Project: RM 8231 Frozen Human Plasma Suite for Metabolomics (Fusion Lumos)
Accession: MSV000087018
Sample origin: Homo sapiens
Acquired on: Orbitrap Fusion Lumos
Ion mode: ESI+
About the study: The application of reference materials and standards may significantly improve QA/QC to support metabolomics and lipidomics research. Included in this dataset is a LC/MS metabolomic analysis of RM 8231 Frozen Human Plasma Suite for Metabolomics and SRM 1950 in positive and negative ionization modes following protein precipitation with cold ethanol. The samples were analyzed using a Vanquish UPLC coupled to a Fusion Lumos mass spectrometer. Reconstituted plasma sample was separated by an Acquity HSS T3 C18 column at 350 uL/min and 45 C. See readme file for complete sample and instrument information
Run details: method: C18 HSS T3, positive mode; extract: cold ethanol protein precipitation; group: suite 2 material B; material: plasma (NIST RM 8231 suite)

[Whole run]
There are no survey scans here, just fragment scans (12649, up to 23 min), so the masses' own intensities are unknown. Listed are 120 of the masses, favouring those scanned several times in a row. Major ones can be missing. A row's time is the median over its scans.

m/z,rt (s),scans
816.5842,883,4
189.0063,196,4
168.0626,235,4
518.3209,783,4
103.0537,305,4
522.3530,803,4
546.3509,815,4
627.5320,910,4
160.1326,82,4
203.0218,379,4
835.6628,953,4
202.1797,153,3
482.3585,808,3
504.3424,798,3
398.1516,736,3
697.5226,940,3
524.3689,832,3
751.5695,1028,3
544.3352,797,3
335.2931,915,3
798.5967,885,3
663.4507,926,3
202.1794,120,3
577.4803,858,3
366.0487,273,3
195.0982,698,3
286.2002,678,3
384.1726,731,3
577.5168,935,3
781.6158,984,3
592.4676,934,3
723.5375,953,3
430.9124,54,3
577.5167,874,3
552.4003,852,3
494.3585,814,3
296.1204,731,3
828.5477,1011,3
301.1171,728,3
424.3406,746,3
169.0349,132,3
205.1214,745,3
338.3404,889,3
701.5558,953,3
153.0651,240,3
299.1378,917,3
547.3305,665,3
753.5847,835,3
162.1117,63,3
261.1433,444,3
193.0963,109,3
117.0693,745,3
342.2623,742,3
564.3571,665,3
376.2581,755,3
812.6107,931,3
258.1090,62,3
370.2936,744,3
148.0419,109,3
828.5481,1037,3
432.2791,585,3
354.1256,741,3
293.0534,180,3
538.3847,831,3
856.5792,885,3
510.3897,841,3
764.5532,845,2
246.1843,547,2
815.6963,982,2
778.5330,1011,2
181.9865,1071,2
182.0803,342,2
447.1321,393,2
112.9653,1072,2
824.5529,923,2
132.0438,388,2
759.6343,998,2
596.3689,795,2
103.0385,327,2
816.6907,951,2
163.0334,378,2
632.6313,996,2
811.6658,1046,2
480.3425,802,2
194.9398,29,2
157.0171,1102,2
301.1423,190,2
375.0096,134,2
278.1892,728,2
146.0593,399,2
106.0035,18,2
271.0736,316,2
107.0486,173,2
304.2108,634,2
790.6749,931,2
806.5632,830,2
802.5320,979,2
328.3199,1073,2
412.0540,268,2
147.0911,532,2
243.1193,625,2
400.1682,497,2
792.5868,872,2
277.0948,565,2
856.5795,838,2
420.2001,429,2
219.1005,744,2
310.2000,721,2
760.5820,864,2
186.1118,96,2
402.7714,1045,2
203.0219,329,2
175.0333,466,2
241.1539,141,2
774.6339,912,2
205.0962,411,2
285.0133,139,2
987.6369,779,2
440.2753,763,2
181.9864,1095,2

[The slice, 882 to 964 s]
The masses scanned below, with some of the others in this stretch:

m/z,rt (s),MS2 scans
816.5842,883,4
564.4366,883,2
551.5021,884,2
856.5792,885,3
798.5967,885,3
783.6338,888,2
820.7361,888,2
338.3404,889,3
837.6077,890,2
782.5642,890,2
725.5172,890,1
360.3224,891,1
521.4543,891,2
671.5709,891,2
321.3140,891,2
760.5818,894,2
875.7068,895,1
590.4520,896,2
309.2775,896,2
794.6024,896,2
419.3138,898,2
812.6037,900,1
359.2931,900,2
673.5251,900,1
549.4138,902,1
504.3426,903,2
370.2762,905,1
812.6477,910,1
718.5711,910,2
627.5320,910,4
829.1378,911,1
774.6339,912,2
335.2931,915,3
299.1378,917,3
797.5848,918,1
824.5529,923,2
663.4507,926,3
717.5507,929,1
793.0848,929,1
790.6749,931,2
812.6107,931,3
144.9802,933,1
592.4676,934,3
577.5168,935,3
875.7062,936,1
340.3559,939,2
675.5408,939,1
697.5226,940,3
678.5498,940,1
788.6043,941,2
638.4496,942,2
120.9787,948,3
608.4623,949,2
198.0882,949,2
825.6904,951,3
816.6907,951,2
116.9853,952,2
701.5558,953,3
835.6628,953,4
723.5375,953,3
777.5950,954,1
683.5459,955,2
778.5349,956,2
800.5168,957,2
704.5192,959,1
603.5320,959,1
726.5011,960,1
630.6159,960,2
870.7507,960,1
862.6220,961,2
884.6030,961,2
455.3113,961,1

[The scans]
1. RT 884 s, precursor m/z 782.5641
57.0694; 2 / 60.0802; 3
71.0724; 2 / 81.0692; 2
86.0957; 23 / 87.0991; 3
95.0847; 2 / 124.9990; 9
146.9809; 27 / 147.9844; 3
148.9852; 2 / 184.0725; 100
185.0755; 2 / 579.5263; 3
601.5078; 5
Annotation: Composition C42H82NNaO8P+; not identified further. Confidence 0.95. Class: Glycerophospholipids.
Peaks:
  86.0957 C5H12N+
  146.9809 C2H5NaO4P+

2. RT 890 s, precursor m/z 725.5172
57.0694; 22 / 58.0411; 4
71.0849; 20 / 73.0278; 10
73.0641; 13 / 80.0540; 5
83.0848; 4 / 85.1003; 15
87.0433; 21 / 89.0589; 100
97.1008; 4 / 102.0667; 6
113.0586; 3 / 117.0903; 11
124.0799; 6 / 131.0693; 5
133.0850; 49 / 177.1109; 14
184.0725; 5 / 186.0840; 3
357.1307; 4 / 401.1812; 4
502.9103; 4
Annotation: Tentative formulas, best first: C41H73O10+ 0.78. The first would be C41H72O10 as [M+H]+. Assuming C41H73O10+: peaks explained: 131.0693 C6H11O3+, 117.0903 C6H13O2+, 87.0433 C4H7O2+, 85.1003 C6H13+, 83.0848 C6H11+, 73.0641 C4H9O+, 73.0278 C3H5O2+, 71.0849 C5H11+, 57.0694 C4H9+. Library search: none.

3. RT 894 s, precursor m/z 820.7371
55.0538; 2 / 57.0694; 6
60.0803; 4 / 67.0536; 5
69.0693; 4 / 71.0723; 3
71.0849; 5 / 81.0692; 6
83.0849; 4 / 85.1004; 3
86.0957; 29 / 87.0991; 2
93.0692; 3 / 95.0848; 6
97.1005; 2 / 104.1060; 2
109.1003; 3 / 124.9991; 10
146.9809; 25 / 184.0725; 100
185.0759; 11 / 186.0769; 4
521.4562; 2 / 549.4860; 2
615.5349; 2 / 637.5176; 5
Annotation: By mass alone: 95.0848 C7H11+, 86.0957 C5H12N+, 81.0692 C6H9+, 67.0536 C5H7+, 57.0694 C4H9+. Formula: undetermined. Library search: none.

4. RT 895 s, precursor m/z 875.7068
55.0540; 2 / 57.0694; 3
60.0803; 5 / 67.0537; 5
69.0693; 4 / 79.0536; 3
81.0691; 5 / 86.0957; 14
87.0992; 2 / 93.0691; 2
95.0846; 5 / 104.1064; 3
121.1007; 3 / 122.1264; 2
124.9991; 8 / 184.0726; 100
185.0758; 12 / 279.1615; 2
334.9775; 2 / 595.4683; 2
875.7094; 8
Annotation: By mass alone: 95.0846 C7H11+, 86.0957 C5H12N+, 81.0691 C6H9+, 67.0537 C5H7+, 60.0803 C3H10N+. Formula: undetermined. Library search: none.

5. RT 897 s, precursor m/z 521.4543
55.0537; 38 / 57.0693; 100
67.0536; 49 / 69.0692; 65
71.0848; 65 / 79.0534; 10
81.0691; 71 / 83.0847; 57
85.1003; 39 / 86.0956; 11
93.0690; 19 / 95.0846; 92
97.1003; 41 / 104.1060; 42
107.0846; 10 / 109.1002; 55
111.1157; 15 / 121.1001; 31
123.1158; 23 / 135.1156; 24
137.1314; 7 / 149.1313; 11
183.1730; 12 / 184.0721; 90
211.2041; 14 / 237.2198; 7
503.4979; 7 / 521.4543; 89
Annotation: By mass alone: 149.1313 C11H17+, 137.1314 C10H17+, 135.1156 C10H15+, 123.1158 C9H15+, 121.1001 C9H13+, 111.1157 C8H15+, 109.1002 C8H13+, 107.0846 C8H11+, 104.1060 C5H14NO+, 97.1003 C7H13+, 95.0846 C7H11+, 93.0690 C7H9+, 86.0956 C5H12N+, 85.1003 C6H13+, 83.0847 C6H11+, 81.0691 C6H9+, 79.0534 C6H7+, 71.0848 C5H11+, 69.0692 C5H9+, 67.0536 C5H7+, 57.0693 C4H9+, 55.0537 C4H7+. Often a marker: 104.1060 (choline); isomers are possible. Formula: undetermined. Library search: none.

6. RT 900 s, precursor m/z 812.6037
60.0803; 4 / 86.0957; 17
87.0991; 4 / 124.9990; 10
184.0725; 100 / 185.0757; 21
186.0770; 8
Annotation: Likely the lipid PC 38:4 (C46H84NO8P, [M+H]+). What was isolated is the M+2 isotope of that ion. Confidence 0.79.

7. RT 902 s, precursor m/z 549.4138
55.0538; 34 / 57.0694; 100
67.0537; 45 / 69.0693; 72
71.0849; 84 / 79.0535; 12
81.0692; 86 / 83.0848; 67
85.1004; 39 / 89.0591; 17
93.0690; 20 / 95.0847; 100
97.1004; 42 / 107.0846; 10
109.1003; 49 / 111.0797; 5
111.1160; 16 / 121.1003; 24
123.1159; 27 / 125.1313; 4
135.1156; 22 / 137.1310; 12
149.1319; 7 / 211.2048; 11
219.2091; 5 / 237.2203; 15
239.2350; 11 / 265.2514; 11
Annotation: Tentative formulas, best first: C33H57O6+ 0.70. Assuming C33H57O6+: fragments: 265.2514 C18H33O+, 239.2350 C16H31O+, 237.2203 C16H29O+, 219.2091 C16H27+, 211.2048 C14H27O+, 149.1319 C11H17+, 137.1310 C10H17+, 135.1156 C10H15+, 125.1313 C9H17+, 123.1159 C9H15+, 121.1003 C9H13+, 111.1160 C8H15+, 111.0797 C7H11O+, 109.1003 C8H13+, 107.0846 C8H11+, 97.1004 C7H13+, 95.0847 C7H11+, 93.0690 C7H9+, 85.1004 C6H13+, 83.0848 C6H11+, 81.0692 C6H9+, 79.0535 C6H7+, 71.0849 C5H11+, 69.0693 C5H9+, 67.0537 C5H7+, 57.0694 C4H9+, 55.0538 C4H7+. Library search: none.

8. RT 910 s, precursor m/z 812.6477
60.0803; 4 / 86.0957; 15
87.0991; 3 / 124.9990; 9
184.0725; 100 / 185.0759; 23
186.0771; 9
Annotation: Best ion formula, uncertain: C47H91NO7P+. Confidence 0.83.
Peaks:
  86.0957 C5H12N+
  124.9990 C2H6O4P+
  184.0725 C5H15NO4P+

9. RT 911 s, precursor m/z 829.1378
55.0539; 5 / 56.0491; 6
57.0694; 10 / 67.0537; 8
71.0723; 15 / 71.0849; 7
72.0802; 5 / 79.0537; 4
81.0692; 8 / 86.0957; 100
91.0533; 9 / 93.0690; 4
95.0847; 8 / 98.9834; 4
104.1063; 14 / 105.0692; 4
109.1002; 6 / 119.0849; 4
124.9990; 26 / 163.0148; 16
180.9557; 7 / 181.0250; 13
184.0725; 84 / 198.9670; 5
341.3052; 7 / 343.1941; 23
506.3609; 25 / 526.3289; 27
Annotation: By mass alone: 109.1002 C8H13+, 104.1063 C5H14NO+, 95.0847 C7H11+, 91.0533 C7H7+, 86.0957 C5H12N+, 81.0692 C6H9+, 72.0802 C4H10N+, 71.0849 C5H11+, 67.0537 C5H7+, 57.0694 C4H9+, 56.0491 C3H6N+. Formula: undetermined. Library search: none.

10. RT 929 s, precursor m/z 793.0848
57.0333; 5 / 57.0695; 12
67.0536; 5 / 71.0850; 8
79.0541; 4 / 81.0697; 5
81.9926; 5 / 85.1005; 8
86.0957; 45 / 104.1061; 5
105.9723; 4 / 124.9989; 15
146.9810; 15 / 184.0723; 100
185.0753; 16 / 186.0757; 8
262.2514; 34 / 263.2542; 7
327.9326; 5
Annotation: By mass alone: 104.1061 C5H14NO+, 86.0957 C5H12N+, 85.1005 C6H13+, 71.0850 C5H11+, 67.0536 C5H7+, 57.0695 C4H9+. Formula: undetermined. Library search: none.

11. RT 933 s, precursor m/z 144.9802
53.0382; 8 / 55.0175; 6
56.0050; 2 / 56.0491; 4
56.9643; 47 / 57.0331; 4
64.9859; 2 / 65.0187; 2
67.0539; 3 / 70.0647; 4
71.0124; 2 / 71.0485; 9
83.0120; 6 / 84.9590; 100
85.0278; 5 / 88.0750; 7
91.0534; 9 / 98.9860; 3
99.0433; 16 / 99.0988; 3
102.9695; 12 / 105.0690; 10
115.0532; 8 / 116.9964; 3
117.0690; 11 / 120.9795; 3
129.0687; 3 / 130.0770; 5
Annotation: Mass differences fit C2H2O to 102.9695, C2H4O2 to 84.9590. By mass alone: 83.0120 C4H3O2+. Formula: undetermined. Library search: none.

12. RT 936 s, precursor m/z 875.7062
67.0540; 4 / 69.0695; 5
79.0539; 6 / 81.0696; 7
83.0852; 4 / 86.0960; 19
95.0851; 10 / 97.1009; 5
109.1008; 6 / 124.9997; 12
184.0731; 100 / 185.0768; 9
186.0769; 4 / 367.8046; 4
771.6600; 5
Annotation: By mass alone: 109.1008 C8H13+, 97.1009 C7H13+, 95.0851 C7H11+, 86.0960 C5H12N+, 81.0696 C6H9+, 79.0539 C6H7+, 69.0695 C5H9+. Formula: undetermined. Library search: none.

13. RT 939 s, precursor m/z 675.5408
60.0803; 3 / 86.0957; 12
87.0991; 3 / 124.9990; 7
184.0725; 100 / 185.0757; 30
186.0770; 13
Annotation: [M+H]+ of SM 32:1;O2, C37H75N2O6P (rule-based lipid annotation).
Peaks:
  86.0957 C5H12N+
  124.9990 C2H6O4P+
  184.0725 C5H15NO4P+

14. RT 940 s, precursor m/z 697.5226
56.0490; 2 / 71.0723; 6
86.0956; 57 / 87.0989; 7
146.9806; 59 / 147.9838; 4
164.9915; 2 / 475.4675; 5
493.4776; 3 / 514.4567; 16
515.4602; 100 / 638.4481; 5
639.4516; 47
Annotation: Appears at about the same time as scan 13, and together they fit one molecule, C37H75N2O6P, as [M+H]+ there and [M+Na]+ here. That would make the ion C37H75N2NaO6P+.

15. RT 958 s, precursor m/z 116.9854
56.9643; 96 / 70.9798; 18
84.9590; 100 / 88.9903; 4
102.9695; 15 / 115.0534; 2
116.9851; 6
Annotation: Reads as inorganic or metal-containing ion. Confidence 0.80.

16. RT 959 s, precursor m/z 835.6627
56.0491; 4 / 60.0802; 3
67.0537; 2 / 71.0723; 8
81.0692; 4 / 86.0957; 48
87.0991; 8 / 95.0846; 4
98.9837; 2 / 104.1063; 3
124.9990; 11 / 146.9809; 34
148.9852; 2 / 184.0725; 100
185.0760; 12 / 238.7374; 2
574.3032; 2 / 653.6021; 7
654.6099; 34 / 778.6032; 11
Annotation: Best ion formula, uncertain: C47H93N2NaO6P+. Confidence 0.60.
Peaks:
  86.0957 C5H12N+
  95.0846 C7H11+
  146.9809 C2H5NaO4P+
  654.6099 C42H81NNaO2+ loss of C5H12NO4P
  778.6032 C44H86NNaO6P+ loss of C3H7N

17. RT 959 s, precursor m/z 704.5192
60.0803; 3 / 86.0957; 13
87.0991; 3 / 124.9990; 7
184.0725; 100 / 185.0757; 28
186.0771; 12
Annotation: Fragments are those of a phosphatidylcholine. Mass fits PC 30:1, C38H74NO8P, as [M+H]+.
Peaks:
  86.0957 C5H12N+
  124.9990 C2H6O4P+
  184.0725 C5H15NO4P+

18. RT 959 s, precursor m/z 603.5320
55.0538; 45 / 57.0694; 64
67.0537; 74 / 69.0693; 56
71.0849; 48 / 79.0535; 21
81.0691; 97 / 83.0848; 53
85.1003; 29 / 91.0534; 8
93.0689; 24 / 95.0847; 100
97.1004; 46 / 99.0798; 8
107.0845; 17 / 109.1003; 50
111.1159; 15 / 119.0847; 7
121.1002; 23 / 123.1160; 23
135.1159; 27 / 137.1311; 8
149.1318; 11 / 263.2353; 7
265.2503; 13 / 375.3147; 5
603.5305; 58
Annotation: Likely formula C39H72O5 ([M+H-H2O]+, ion C39H71O4+). Confidence 0.90. Class: Glycerolipids.
Peaks:
  55.0538 C4H7+
  57.0694 C4H9+
  67.0537 C5H7+
  69.0693 C5H9+
  71.0849 C5H11+
  79.0535 C6H7+
  81.0691 C6H9+
  83.0848 C6H11+
  85.1003 C6H13+
  91.0534 C7H7+
  93.0689 C7H9+
  95.0847 C7H11+
  97.1004 C7H13+
  99.0798 C6H11O+
  107.0845 C8H11+
  109.1003 C8H13+
  111.1159 C8H15+
  119.0847 C9H11+
  121.1002 C9H13+
  123.1160 C9H15+
  135.1159 C10H15+
  137.1311 C10H17+
  149.1318 C11H17+
  263.2353 C18H31O+
  265.2503 C18H33O+
  603.5305 C39H71O4+ (precursor)

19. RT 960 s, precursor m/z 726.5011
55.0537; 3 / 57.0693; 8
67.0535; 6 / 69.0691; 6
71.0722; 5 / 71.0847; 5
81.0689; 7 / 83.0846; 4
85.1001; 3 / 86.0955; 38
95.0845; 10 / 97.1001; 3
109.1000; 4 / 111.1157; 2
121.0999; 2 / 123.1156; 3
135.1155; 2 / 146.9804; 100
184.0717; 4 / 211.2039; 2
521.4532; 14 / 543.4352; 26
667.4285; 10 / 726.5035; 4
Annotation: Appears at about the same time as scan 17, and together they fit one molecule, C38H74NO8P, as [M+H]+ there and [M+Na]+ here. Lipid PC 30:1 (C38H74NO8P, [M+Na]+); chains and positions are not fixed. This scan alone may not settle the call. Confidence 0.92.
Peaks:
  57.0693 C4H9+
  67.0535 C5H7+
  69.0691 C5H9+
  71.0847 C5H11+
  81.0689 C6H9+
  83.0846 C6H11+
  86.0955 C5H12N+
  95.0845 C7H11+
  109.1000 C8H13+
  146.9804 C2H5NaO4P+
  521.4532 C33H61O4+
  726.5035 C38H74NNaO8P+ (precursor)

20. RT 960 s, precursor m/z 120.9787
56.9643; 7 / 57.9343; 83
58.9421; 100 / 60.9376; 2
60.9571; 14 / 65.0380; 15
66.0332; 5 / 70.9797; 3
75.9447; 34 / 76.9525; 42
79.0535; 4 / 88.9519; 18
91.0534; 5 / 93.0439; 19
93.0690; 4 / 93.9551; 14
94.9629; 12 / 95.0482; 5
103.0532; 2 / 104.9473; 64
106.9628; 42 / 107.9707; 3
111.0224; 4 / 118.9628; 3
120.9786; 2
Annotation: Reads as inorganic or metal-containing ion. Confidence 0.80.

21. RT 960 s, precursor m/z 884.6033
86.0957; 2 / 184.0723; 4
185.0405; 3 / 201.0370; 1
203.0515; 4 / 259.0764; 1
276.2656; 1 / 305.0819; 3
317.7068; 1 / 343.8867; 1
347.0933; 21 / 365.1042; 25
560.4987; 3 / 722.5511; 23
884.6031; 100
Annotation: Lipid Hex2Cer 34:1;O2 (C46H87NO13, [M+Na]+); chains and positions are not fixed. Confidence 0.92.
Peaks:
  86.0957 C5H12N+
  185.0405 C6H10NaO5+
  201.0370 C8H9O6+
  203.0515 C6H12NaO6+
  259.0764 C9H16NaO7+
  276.2656 C19H34N+
  305.0819 C10H18NaO9+
  347.0933 C12H20NaO10+
  365.1042 C14H21O11+
  884.6031 C46H87NNaO13+ (precursor)

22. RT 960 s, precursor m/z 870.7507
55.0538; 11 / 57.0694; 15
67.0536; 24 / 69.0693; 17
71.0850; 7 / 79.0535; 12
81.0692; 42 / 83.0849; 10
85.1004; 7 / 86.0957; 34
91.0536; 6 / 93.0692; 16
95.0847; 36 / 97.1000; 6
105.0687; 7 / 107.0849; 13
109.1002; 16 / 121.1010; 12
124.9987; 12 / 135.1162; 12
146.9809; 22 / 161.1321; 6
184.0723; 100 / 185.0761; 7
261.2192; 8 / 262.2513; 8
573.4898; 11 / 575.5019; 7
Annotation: By mass alone: 135.1162 C10H15+, 109.1002 C8H13+, 107.0849 C8H11+, 105.0687 C8H9+, 97.1000 C7H13+, 95.0847 C7H11+, 93.0692 C7H9+, 91.0536 C7H7+, 86.0957 C5H12N+, 85.1004 C6H13+, 83.0849 C6H11+, 81.0692 C6H9+, 79.0535 C6H7+, 71.0850 C5H11+, 69.0693 C5H9+, 67.0536 C5H7+, 57.0694 C4H9+, 55.0538 C4H7+. Formula: undetermined. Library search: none.

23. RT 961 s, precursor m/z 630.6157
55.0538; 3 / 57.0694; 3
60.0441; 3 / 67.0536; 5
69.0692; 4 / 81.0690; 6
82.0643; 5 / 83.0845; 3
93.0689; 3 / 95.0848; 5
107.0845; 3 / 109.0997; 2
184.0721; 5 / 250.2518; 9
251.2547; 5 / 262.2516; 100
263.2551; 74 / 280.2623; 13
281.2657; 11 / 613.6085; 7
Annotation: Likely the lipid Cer 42:2;O2 (C42H81NO3, [M+H-H2O]+). Confidence 0.71.
Peaks:
  67.0536 C5H7+
  69.0692 C5H9+
  81.0690 C6H9+
  82.0643 C5H8N+
  95.0848 C7H11+
  250.2518 C17H32N+
  262.2516 C18H32N+
  280.2623 C18H34NO+

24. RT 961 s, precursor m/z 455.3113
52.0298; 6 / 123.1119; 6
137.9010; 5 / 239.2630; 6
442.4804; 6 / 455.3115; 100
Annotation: Composition C27H44NaO4+; not identified further. Another ion of the same compound would help confirm this.

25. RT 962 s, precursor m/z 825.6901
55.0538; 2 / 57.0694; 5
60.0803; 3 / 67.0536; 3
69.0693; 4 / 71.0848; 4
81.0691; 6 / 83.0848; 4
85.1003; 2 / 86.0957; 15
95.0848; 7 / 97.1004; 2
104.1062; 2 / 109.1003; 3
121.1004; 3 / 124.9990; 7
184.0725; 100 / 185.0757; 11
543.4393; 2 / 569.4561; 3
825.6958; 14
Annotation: By mass alone: 95.0848 C7H11+, 86.0957 C5H12N+, 81.0691 C6H9+, 57.0694 C4H9+. Formula: undetermined. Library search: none.

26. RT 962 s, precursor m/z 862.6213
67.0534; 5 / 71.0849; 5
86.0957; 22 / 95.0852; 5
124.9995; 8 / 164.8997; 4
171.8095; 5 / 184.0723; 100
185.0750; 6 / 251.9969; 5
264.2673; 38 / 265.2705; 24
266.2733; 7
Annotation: Comes out with scan 21, and together they fit one molecule, C46H87NO13, as [M+Na]+ there and [M+H]+ here. Going by this scan only: By mass alone: 95.0852 C7H11+, 86.0957 C5H12N+, 67.0534 C5H7+. Formula: undetermined. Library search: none.

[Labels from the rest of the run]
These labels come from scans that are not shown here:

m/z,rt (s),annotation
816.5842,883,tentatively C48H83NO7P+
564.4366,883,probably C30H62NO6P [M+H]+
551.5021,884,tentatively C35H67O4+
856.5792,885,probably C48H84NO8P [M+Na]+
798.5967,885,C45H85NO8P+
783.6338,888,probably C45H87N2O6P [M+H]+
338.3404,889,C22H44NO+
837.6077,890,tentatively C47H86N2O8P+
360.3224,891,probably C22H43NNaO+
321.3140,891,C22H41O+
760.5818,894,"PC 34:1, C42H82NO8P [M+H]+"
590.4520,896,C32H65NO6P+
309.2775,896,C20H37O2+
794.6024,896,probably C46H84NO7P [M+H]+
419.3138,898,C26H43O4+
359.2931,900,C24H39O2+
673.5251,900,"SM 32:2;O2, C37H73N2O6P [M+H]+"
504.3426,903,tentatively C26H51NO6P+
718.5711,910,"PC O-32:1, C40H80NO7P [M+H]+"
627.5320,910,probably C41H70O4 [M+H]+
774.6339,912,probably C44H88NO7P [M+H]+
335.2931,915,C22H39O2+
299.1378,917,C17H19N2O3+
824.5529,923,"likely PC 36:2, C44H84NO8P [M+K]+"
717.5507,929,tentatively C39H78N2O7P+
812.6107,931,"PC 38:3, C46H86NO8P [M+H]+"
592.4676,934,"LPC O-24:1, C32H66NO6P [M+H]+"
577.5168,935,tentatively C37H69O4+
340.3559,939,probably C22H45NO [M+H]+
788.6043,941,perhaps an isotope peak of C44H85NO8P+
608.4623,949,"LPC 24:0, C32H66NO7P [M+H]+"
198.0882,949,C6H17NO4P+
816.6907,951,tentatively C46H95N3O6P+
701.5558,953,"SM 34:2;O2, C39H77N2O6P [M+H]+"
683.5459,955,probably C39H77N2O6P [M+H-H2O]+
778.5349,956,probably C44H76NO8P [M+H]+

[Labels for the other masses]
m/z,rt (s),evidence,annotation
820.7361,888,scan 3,unassigned
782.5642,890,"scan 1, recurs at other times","C42H82NNaO8P+ (perhaps background, or a peak's tail)"
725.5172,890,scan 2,unassigned
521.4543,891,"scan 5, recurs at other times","unassigned (perhaps background, or a peak's tail)"
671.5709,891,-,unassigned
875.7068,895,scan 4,unassigned
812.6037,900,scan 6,perhaps an isotope peak of C46H85NO8P+
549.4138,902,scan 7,unassigned
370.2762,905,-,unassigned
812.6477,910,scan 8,tentatively C47H91NO7P+
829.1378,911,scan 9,unassigned
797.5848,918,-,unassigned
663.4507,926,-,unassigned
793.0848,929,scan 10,unassigned
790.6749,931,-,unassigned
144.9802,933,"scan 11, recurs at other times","unassigned (perhaps background, or a peak's tail)"
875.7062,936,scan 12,unassigned
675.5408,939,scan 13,"SM 32:1;O2, C37H75N2O6P [M+H]+"
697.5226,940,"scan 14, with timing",probably [M+Na]+ of the molecule that gives 675.5408 (SM 32:1;O2)
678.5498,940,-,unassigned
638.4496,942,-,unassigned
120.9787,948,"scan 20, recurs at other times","probably an inorganic or metal-containing ion (perhaps background, or a peak's tail)"
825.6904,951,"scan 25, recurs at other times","unassigned (perhaps background, or a peak's tail)"
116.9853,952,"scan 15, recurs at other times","probably an inorganic or metal-containing ion (perhaps background, or a peak's tail)"
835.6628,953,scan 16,tentatively C47H93N2NaO6P+
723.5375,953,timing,probably [M+Na]+ of the molecule that gives 701.5558 (SM 34:2;O2)
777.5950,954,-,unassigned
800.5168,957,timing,probably [M+Na]+ of the molecule that gives 778.5349 (C44H76NO8P)
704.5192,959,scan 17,"PC 30:1, C38H74NO8P [M+H]+"
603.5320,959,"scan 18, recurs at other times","probably C39H72O5 [M+H-H2O]+ (perhaps background, or a peak's tail)"
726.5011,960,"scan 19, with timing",probably [M+Na]+ of the molecule that gives 704.5192 (PC 30:1)
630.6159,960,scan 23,"likely Cer 42:2;O2, C42H81NO3 [M+H-H2O]+"
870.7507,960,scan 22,unassigned
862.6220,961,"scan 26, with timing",probably [M+H]+ of the molecule that gives 884.6030 (Hex2Cer 34:1;O2)
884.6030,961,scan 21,"Hex2Cer 34:1;O2, C46H87NO13 [M+Na]+"
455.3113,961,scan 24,probably C27H44NaO4+

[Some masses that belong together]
- At 939 s, 2 masses probably come from one molecule, SM 32:1;O2 (C37H75N2O6P): 675.5408 [M+H]+ and 697.5226 [M+Na]+.
- At 953 s, 2 masses probably come from one molecule, SM 34:2;O2 (C39H77N2O6P): 701.5558 [M+H]+ and 723.5375 [M+Na]+.
- At 956 s, 2 masses probably come from one molecule, C44H76NO8P: 778.5349 [M+H]+ and 800.5168 [M+Na]+.
- At 959 s, 2 masses probably come from one molecule, PC 30:1 (C38H74NO8P): 704.5192 [M+H]+ and 726.5011 [M+Na]+.
- At 961 s, 2 masses probably come from one molecule, Hex2Cer 34:1;O2 (C46H87NO13): 884.6030 [M+Na]+ and 862.6220 [M+H]+.